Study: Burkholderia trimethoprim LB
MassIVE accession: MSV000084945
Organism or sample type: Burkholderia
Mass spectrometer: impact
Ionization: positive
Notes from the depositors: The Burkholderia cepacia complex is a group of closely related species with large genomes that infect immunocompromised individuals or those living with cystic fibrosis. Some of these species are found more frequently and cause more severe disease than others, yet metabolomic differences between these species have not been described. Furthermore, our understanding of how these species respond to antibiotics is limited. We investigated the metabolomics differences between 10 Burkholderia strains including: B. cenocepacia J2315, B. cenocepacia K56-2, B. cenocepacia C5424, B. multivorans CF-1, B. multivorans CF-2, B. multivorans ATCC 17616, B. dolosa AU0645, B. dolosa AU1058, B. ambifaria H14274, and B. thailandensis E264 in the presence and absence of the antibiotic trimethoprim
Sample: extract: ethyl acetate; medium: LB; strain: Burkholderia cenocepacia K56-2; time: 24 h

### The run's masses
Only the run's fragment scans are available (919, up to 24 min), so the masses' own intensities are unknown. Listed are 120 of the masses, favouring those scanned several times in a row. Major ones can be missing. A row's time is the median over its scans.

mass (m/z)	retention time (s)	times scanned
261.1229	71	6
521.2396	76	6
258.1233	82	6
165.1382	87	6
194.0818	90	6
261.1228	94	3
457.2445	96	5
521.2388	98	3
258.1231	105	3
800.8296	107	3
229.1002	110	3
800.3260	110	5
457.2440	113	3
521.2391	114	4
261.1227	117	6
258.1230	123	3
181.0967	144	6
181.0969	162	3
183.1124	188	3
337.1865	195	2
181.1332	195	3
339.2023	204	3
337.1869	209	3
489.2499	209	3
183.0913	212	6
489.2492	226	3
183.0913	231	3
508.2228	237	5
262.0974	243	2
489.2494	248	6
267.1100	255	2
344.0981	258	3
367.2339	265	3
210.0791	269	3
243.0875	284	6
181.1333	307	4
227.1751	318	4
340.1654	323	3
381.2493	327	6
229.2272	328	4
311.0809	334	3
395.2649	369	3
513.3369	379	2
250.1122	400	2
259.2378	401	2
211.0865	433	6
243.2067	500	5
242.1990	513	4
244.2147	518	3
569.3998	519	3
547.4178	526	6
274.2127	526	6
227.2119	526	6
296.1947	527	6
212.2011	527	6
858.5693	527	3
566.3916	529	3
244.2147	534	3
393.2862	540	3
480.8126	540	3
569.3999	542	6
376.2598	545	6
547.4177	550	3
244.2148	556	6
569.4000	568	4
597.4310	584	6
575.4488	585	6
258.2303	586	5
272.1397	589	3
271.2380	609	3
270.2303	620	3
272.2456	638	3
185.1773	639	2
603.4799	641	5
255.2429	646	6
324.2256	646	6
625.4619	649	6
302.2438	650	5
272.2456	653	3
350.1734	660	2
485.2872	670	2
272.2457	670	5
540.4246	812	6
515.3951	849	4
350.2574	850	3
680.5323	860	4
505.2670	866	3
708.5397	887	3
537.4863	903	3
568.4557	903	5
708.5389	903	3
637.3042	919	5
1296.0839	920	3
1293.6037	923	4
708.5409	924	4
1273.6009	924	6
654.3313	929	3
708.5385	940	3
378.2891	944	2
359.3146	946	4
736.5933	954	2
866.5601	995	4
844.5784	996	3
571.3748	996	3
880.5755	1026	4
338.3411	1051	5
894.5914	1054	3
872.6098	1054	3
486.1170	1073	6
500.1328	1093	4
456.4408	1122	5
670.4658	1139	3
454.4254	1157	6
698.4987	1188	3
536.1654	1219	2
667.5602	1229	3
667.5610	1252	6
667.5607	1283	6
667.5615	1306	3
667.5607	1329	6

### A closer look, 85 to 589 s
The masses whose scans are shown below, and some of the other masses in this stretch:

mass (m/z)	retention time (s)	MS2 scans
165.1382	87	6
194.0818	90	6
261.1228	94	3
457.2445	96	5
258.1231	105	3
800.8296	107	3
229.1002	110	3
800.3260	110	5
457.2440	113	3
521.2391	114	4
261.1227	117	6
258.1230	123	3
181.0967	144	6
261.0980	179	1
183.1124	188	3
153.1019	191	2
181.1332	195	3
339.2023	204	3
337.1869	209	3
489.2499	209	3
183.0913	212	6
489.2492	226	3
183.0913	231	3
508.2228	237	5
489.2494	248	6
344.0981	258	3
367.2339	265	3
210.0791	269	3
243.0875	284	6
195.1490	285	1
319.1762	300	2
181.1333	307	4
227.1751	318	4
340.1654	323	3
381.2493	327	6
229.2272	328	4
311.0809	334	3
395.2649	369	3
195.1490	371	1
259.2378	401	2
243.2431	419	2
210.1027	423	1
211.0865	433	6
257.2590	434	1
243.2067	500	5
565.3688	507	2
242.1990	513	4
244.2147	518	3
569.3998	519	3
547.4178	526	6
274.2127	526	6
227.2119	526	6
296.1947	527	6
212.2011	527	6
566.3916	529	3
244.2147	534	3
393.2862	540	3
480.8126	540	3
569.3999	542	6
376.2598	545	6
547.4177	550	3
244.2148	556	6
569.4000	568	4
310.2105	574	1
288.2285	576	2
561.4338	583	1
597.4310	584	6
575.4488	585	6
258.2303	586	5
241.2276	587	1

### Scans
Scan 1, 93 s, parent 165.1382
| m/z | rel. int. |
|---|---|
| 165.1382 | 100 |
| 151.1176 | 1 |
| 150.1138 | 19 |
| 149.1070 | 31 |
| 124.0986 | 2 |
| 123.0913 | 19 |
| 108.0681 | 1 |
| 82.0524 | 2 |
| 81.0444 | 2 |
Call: Ion C10H17N2+, likely [M+H]+ of C10H16N2; structure open. Estimated probability 0.93.
Possible structures for C10H16N2 [M+H]+ (probability): CC(C)c1cnc2n1CCCC2 7%; 2,5-Diisopropyl-pyrazine, CC(C)c1cnc(C(C)C)cn1 4%; something else 89%
Peaks: 81.0444 = C4H5N2+; 123.0913 = C7H11N2+; 149.1070 = C9H13N2+; 165.1382 = precursor

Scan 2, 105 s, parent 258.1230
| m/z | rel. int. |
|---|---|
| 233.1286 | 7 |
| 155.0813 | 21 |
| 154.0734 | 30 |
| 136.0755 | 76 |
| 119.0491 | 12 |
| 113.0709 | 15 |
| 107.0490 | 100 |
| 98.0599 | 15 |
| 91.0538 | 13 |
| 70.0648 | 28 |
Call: Ion formula C14H16N3O2+; adduct and structure open. Estimated probability 0.96.
Peaks: 70.0648 = C4H8N+; 91.0538 = C7H7+; 98.0599 = C5H8NO+; 107.0490 = C7H7O+; 113.0709 = C5H9N2O+; 119.0491 = C8H7O+; 136.0755 = C8H10NO+; 154.0734 = C7H10N2O2+•; 155.0813 = C7H11N2O2+

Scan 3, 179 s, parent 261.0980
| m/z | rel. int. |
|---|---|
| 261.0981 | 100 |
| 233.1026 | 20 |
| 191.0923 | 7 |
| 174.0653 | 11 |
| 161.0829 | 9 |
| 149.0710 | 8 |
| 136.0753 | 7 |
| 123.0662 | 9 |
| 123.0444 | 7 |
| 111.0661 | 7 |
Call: Ion C12H13N4O3+, likely [M+H]+ of C12H12N4O3; structure open. Estimated probability 0.94.
Possible structures for C12H12N4O3 [M+H]+ (probability): Nc1ncc(Cc2cc(O)c(C=O)c(O)c2)c(N)n1 (in silico) 16%; something else 84%
Peaks: 111.0661 = C4H7N4+; 123.0444 = C7H7O2+; 123.0662 = C5H7N4+; 136.0753 = C8H10NO+; 149.0710 = C8H9N2O+; 161.0829 = C8H9N4+; 174.0653 = C9H8N3O+; 191.0923 = C9H11N4O+; 233.1026 = C11H13N4O2+; 261.0981 = precursor

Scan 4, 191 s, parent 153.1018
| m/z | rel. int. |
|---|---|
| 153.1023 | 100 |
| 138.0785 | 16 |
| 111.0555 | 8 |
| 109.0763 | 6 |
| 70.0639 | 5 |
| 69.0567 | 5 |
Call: Ion C8H13N2O+, likely [M+H]+ of C8H12N2O; structure open. Estimated probability 0.99.
Peaks: 70.0639 = C4H8N+; 109.0763 = C6H9N2+; 111.0555 = C5H7N2O+; 138.0785 = C7H10N2O+•; 153.1023 = precursor

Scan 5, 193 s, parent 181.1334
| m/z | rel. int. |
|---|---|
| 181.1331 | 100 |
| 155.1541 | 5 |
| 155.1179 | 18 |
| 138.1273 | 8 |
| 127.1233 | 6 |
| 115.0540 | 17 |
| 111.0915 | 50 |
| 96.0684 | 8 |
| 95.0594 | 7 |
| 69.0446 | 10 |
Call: Ion C10H17N2O+, likely [M+H]+ of C10H16N2O; structure open. Estimated probability 0.90.
Possible structures for C10H16N2O [M+H]+ (probability): 2-(2-propan-2-ylimidazol-1-yl)cyclobutan-1-ol, CC(C)c1nccn1C1CCC1O 12%; something else 88%
Peaks: 69.0446 = C3H5N2+; 95.0594 = C5H7N2+; 111.0915 = C6H11N2+; 127.1233 = C7H15N2+; 138.1273 = C9H16N+; 155.1179 = C8H15N2O+; 181.1331 = precursor

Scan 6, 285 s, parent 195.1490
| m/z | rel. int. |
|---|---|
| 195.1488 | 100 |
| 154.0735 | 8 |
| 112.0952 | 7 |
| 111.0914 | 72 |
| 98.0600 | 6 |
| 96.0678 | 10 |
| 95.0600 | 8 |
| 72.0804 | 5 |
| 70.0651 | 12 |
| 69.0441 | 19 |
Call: Ion formula C11H19N2O+; adduct and structure open. Estimated probability 1.00.
Peaks: 69.0441 = C3H5N2+; 70.0651 = C4H8N+; 72.0804 = C4H10N+; 95.0600 = C5H7N2+; 98.0600 = C5H8NO+; 111.0914 = C6H11N2+; 195.1488 = precursor

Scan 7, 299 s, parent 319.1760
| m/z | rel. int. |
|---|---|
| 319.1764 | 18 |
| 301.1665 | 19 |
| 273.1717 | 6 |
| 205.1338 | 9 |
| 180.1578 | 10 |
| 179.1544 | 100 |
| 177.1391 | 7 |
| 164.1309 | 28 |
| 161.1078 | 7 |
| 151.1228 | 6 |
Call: Ion C16H23N4O3+, likely [M+H]+ of C16H22N4O3; structure open. Estimated probability 0.72.
Peaks: 151.1228 = C9H15N2+; 161.1078 = C10H13N2+; 164.1309 = C10H16N2+•; 177.1391 = C11H17N2+; 179.1544 = C11H19N2+; 205.1338 = C12H17N2O+; 273.1717 = C15H21N4O+; 301.1665 = C16H21N4O2+; 319.1764 = precursor

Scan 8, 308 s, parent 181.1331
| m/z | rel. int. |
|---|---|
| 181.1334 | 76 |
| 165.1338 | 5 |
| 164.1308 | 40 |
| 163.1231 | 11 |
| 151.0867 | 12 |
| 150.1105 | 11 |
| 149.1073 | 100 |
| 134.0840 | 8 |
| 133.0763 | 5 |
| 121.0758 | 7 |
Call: Ion C10H17N2O+, likely [M+H]+ of C10H16N2O; structure open. Estimated probability 0.91.
Possible structures for C10H16N2O [M+H]+ (probability): 1-oxido-2,5-di(propan-2-yl)pyrazin-1-ium, CC(C)c1c[n+]([O-])c(C(C)C)cn1 36%; something else 64%
Peaks: 121.0758 = C7H9N2+; 133.0763 = C8H9N2+; 149.1073 = C9H13N2+; 151.0867 = C8H11N2O+; 163.1231 = C10H15N2+; 164.1308 = C10H16N2+•; 181.1334 = precursor

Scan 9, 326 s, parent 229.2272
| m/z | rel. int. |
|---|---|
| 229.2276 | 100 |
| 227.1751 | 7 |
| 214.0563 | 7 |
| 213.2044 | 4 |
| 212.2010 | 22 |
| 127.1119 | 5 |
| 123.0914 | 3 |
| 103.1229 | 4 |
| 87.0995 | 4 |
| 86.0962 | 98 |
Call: Ion C13H29N2O+, likely [M+H]+ of C13H28N2O; structure open. Estimated probability 0.98. Class: Carboximidic acids and derivatives.
Possible structures for C13H28N2O [M+H]+ (probability): N-(5-aminopentyl)octanamide, CCCCCCCC(=O)NCCCCCN (in silico) 18%; something else 82%
Peaks: 86.0962 = C5H12N+; 103.1229 = C5H15N2+; 127.1119 = C8H15O+; 212.2010 = C13H26NO+; 229.2276 = precursor

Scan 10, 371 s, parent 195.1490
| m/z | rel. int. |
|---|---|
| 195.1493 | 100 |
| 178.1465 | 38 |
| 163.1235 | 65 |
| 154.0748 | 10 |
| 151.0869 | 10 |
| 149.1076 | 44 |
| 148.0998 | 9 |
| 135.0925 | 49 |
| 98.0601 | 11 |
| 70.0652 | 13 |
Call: Ion formula C11H19N2O+; adduct and structure open. Estimated probability 1.00. Class: Diazines.
Peaks: 70.0652 = C4H8N+; 98.0601 = C5H8NO+; 135.0925 = C8H11N2+; 148.0998 = C9H12N2+•; 149.1076 = C9H13N2+; 151.0869 = C8H11N2O+; 163.1235 = C10H15N2+; 178.1465 = C11H18N2+•; 195.1493 = precursor

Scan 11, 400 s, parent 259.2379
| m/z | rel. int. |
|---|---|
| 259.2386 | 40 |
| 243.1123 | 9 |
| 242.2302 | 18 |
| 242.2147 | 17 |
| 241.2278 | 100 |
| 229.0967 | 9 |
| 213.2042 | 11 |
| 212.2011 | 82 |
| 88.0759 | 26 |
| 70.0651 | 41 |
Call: Ion C14H31N2O2+, likely [M+H]+ of C14H30N2O2; structure open. Estimated probability 0.88.
Peaks: 70.0651 = C4H8N+; 88.0759 = C4H10NO+; 212.2011 = C13H26NO+; 241.2278 = C14H29N2O+; 259.2386 = precursor

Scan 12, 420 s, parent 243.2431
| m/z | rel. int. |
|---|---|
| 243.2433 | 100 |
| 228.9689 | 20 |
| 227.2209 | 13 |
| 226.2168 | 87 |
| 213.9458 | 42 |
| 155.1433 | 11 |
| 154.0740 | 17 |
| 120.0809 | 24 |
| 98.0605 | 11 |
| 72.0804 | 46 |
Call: Ion C14H31N2O+, likely [M+H]+ of C14H30N2O; structure open. Estimated probability 0.98.
Peaks: 72.0804 = C4H10N+; 98.0605 = C5H8NO+; 155.1433 = C10H19O+; 226.2168 = C14H28NO+; 243.2433 = precursor

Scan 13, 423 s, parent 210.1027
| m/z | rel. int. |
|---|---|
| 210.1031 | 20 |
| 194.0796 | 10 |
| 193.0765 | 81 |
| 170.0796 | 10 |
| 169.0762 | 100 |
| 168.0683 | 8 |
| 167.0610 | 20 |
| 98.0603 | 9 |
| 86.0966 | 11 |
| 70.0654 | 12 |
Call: Ion formula C13H12N3+; adduct and structure open. Estimated probability 1.00.
Peaks: 167.0610 = C11H7N2+; 169.0762 = C11H9N2+; 193.0765 = C13H9N2+; 210.1031 = precursor

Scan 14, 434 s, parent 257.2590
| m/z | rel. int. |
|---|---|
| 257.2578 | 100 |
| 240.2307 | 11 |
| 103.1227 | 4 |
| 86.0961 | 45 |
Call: Ion C15H33N2O+, likely [M+H]+ of C15H32N2O; structure open. Estimated probability 0.99.
Possible structures for C15H32N2O [M+H]+ (probability): N-(5-aminopentyl)decanamide, CCCCCCCCCC(=O)NCCCCCN (in silico) 18%; something else 82%
Peaks: 86.0961 = C5H12N+; 103.1227 = C5H15N2+; 240.2307 = C15H30NO+; 257.2578 = precursor

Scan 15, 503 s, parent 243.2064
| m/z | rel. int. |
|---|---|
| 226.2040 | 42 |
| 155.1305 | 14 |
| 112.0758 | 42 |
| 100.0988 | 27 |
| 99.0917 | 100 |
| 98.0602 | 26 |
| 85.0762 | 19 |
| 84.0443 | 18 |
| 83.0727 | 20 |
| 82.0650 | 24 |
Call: Ion formula probably C13H27N2O2+. Estimated probability 0.75.
Peaks: 82.0650 = C5H8N+; 84.0443 = C4H6NO+; 85.0762 = C4H9N2+; 98.0602 = C5H8NO+; 99.0917 = C5H11N2+; 112.0758 = C6H10NO+

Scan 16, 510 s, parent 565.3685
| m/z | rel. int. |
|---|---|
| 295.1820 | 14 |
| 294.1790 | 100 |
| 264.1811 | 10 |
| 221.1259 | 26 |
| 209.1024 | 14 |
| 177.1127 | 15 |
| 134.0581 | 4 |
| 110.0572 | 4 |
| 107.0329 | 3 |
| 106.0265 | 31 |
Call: Ion formula probably C26H50N6NaO6+. Estimated probability 0.66.
Peaks: 106.0265 = C4H5NNaO+; 221.1259 = C10H18N2NaO2+

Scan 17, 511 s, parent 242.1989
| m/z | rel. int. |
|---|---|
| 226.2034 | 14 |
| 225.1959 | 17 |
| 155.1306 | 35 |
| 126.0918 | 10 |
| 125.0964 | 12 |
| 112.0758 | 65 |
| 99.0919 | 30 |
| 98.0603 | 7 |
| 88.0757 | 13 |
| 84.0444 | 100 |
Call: Fragments with one fitting formula: 99.0919 C5H11N2+.

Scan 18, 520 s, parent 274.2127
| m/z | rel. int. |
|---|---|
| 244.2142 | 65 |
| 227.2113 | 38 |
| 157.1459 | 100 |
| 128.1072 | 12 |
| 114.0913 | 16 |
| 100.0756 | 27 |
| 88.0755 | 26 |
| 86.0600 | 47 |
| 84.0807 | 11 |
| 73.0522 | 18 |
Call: [M+H]+, C13H27N3O3, CCCCCCCC(=O)NCC(C(C)C)[N+]([O-])=NO, Fragin [level 2].
Peaks: 84.0807 = C5H10N+; 86.0600 = C4H8NO+; 88.0755 = C4H10NO+; 100.0756 = C5H10NO+; 114.0913 = C6H12NO+; 128.1072 = C7H14NO+

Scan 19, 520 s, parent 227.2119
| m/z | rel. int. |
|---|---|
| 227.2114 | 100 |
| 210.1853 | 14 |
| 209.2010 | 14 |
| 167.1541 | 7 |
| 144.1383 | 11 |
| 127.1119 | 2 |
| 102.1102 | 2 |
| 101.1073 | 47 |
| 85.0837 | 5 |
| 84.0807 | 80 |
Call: Level 3: related to the [M+H]+ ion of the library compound, CCCCCCCC(=O)NCCCCCN, with -H2 (-2.0157 Da). Formula C13H26N2O, [M+H]+. Likely change: two fewer hydrogens (one more ring or double bond). Treat the relationship as a lead only.
Peaks: 84.0807 = C5H10N+; 101.1073 = C5H13N2+; 127.1119 = C8H15O+; 144.1383 = C8H18NO+; 210.1853 = C13H24NO+; 227.2114 = precursor

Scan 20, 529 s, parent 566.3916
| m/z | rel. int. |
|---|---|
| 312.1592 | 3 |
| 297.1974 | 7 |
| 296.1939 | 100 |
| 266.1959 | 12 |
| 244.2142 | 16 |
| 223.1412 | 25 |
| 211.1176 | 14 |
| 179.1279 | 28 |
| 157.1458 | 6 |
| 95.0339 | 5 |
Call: Ion formula probably C29H52N5O6+. Another ion of the same compound would help confirm this. Estimated probability 0.64.
Peaks: 95.0339 = C2H7O4+

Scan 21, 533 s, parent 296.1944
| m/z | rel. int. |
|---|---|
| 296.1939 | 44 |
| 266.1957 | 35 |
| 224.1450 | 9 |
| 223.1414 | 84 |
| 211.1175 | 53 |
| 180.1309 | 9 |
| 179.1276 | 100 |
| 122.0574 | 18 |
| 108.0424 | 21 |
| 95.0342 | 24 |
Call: This mass peaks at the same time as that of scan 18, and together they fit one molecule, C13H27N3O3, as [M+H]+ there and [M+Na]+ here. [M+Na]+ of C13H27N3O3, probably Fragin, CCCCCCCC(=O)NCC(C(C)C)[N+]([O-])=NO. Another ion of the same compound would help confirm this. Estimated probability 0.77.
Peaks: 108.0424 = C4H7NNaO+; 122.0574 = C5H9NNaO+; 223.1414 = C10H20N2NaO2+; 296.1939 = precursor

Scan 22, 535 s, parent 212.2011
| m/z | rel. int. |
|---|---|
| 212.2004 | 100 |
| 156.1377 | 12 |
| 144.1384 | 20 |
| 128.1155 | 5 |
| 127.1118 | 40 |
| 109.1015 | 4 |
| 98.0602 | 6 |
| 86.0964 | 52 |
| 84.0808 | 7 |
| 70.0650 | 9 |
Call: Ion C13H26NO+, likely [M+H]+ of C13H25NO; structure open. Estimated probability 0.93.
Possible structures for C13H25NO [M+H]+ (probability): C=CCCCNC(=O)CCCCCCC (in silico) 12%; 1-(2-methylpyrrolidin-1-yl)octan-1-one, CCCCCCCC(=O)N1CCCC1C 4%; something else 84%
Peaks: 70.0650 = C4H8N+; 84.0808 = C5H10N+; 86.0964 = C5H12N+; 98.0602 = C5H8NO+; 109.1015 = C8H13+; 127.1118 = C8H15O+; 144.1384 = C8H18NO+; 156.1377 = C9H18NO+; 212.2004 = precursor

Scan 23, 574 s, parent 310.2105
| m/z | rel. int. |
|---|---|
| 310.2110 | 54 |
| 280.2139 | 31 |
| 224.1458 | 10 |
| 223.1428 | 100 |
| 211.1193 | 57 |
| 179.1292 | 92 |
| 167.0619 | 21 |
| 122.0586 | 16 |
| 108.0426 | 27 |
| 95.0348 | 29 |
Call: Ion formula probably C14H29N3NaO3+. Another ion of the same compound would help confirm this. Estimated probability 0.81.
Peaks: 108.0426 = C4H7NNaO+; 179.1292 = C11H17NO+•; 310.2110 = precursor

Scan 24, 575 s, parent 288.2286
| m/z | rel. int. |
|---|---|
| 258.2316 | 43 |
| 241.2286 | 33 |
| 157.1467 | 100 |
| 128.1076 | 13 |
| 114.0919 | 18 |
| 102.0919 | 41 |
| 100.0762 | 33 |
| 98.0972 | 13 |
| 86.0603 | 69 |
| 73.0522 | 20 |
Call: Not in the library, but it fragments like Fragin (CCCCCCCC(=O)NCC(C(C)C)[N+]([O-])=NO) offset by +14.0157 = +CH2. Likely C14H29N3O3, observed as [M+H]+. Probably one more CH2 (methylated form or homolog); the site is not known.
Peaks: 86.0603 = C4H8NO+; 98.0972 = C6H12N+; 100.0762 = C5H10NO+; 102.0919 = C5H12NO+; 114.0919 = C6H12NO+; 128.1076 = C7H14NO+

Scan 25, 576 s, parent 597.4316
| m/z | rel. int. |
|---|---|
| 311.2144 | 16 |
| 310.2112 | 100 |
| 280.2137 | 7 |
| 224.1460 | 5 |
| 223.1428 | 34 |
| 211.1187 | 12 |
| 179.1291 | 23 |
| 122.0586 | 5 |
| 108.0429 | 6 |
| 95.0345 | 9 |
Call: Ion formula probably C28H58N6NaO6+. Another ion of the same compound would help confirm this. Estimated probability 0.80.
Peaks: 179.1291 = C9H15N4+; 280.2137 = C14H26N5O+

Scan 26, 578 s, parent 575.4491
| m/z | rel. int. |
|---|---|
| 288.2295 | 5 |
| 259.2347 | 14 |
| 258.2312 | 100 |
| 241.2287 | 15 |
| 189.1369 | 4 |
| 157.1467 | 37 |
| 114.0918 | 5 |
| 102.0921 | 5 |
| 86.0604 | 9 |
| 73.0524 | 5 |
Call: Ion formula probably C28H59N6O6+. Another ion of the same compound would help confirm this. Estimated probability 0.70.
Peaks: 86.0604 = C4H8NO+; 102.0921 = C5H12NO+; 114.0918 = C6H12NO+; 241.2287 = C14H29N2O+

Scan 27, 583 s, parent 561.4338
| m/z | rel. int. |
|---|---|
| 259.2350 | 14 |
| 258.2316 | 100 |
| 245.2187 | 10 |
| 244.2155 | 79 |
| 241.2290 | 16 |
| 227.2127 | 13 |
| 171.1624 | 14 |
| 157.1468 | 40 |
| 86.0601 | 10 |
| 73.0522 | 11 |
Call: Fragments with one fitting formula: 86.0601 C4H8NO+.

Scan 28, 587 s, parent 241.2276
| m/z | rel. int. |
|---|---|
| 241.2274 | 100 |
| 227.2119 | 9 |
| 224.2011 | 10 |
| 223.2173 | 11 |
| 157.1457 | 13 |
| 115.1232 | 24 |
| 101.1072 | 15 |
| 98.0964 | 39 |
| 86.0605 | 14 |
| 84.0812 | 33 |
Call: Ion formula probably C14H29N2O+. Estimated probability 0.78.
Peaks: 84.0812 = C5H10N+; 86.0605 = C4H8NO+; 98.0964 = C6H12N+; 101.1072 = C5H13N2+; 115.1232 = C6H15N2+; 223.2173 = C14H27N2+; 224.2011 = C14H26NO+; 227.2119 = C13H27N2O+; 241.2274 = precursor

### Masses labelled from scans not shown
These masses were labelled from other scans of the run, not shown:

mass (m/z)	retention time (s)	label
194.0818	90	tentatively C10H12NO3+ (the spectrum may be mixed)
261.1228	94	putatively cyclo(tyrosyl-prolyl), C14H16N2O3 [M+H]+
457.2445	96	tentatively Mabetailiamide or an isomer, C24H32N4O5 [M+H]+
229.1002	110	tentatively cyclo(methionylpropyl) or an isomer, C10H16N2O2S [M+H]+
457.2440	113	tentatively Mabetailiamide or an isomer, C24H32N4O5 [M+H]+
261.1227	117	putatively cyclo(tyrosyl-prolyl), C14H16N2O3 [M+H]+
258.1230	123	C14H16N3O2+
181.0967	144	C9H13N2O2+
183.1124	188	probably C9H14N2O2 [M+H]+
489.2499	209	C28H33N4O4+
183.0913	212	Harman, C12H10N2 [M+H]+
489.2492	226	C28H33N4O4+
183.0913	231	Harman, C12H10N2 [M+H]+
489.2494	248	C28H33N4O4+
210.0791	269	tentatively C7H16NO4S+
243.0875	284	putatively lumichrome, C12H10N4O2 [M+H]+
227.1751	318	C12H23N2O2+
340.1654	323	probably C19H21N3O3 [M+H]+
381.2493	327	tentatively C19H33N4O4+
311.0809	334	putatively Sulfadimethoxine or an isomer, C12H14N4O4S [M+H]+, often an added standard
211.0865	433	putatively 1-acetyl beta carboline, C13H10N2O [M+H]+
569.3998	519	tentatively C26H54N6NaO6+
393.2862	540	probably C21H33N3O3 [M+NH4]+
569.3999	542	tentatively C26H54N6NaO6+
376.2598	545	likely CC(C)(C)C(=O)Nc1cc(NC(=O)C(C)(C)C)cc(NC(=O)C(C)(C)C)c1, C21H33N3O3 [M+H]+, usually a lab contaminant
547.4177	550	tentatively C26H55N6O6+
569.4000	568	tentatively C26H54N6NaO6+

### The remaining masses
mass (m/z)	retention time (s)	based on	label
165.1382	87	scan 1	probably C10H16N2 [M+H]+
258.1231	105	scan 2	C14H16N3O2+
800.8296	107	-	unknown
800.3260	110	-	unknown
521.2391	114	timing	probably [2M+H]+ of the molecule that gives 261.1227 (putatively cyclo(tyrosyl-prolyl))
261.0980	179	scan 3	probably C12H12N4O3 [M+H]+
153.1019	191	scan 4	probably C8H12N2O [M+H]+
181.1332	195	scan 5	probably C10H16N2O [M+H]+
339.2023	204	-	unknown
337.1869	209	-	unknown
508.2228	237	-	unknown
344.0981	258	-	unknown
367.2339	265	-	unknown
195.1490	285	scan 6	C11H19N2O+
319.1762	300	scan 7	probably C16H22N4O3 [M+H]+
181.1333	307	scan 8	probably C10H16N2O [M+H]+
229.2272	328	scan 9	probably C13H28N2O [M+H]+
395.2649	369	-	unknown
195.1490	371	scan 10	C11H19N2O+
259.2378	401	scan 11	probably C14H30N2O2 [M+H]+
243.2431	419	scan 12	probably C14H30N2O [M+H]+
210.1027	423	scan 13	C13H12N3+
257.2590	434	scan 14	probably C15H32N2O [M+H]+
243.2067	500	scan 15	tentatively C13H27N2O2+
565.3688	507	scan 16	tentatively C26H50N6NaO6+
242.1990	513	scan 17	unknown
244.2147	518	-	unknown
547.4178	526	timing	probably [2M+H]+ of the molecule that gives 274.2127 (putatively Fragin)
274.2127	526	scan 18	putatively Fragin, C13H27N3O3 [M+H]+
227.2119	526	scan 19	probably C13H26N2O [M+H]+
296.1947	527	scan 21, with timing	probably [M+Na]+ of the molecule that gives 274.2127 (putatively Fragin)
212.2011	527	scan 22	probably C13H25NO [M+H]+
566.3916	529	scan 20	tentatively C29H52N5O6+
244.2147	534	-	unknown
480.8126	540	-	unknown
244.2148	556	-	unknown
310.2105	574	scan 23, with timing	probably [M+Na]+ of the molecule that gives 288.2285 (C14H29N3O3)
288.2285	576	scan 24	probably C14H29N3O3 [M+H]+
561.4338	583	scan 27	unknown
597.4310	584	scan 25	tentatively C28H58N6NaO6+
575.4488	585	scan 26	tentatively C28H59N6O6+
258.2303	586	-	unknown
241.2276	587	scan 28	tentatively C14H29N2O+

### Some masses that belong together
- At 117 s, 2 masses probably come from one molecule, putatively cyclo(tyrosyl-prolyl) (C14H16N2O3): 261.1227 [M+H]+ and 521.2391 [2M+H]+.
- At 526 s, 3 masses probably come from one molecule, putatively Fragin (C13H27N3O3): 274.2127 [M+H]+, 296.1947 [M+Na]+ and 547.4178 [2M+H]+.
- At 576 s, 2 masses probably come from one molecule, C14H29N3O3: 288.2285 [M+H]+ and 310.2105 [M+Na]+.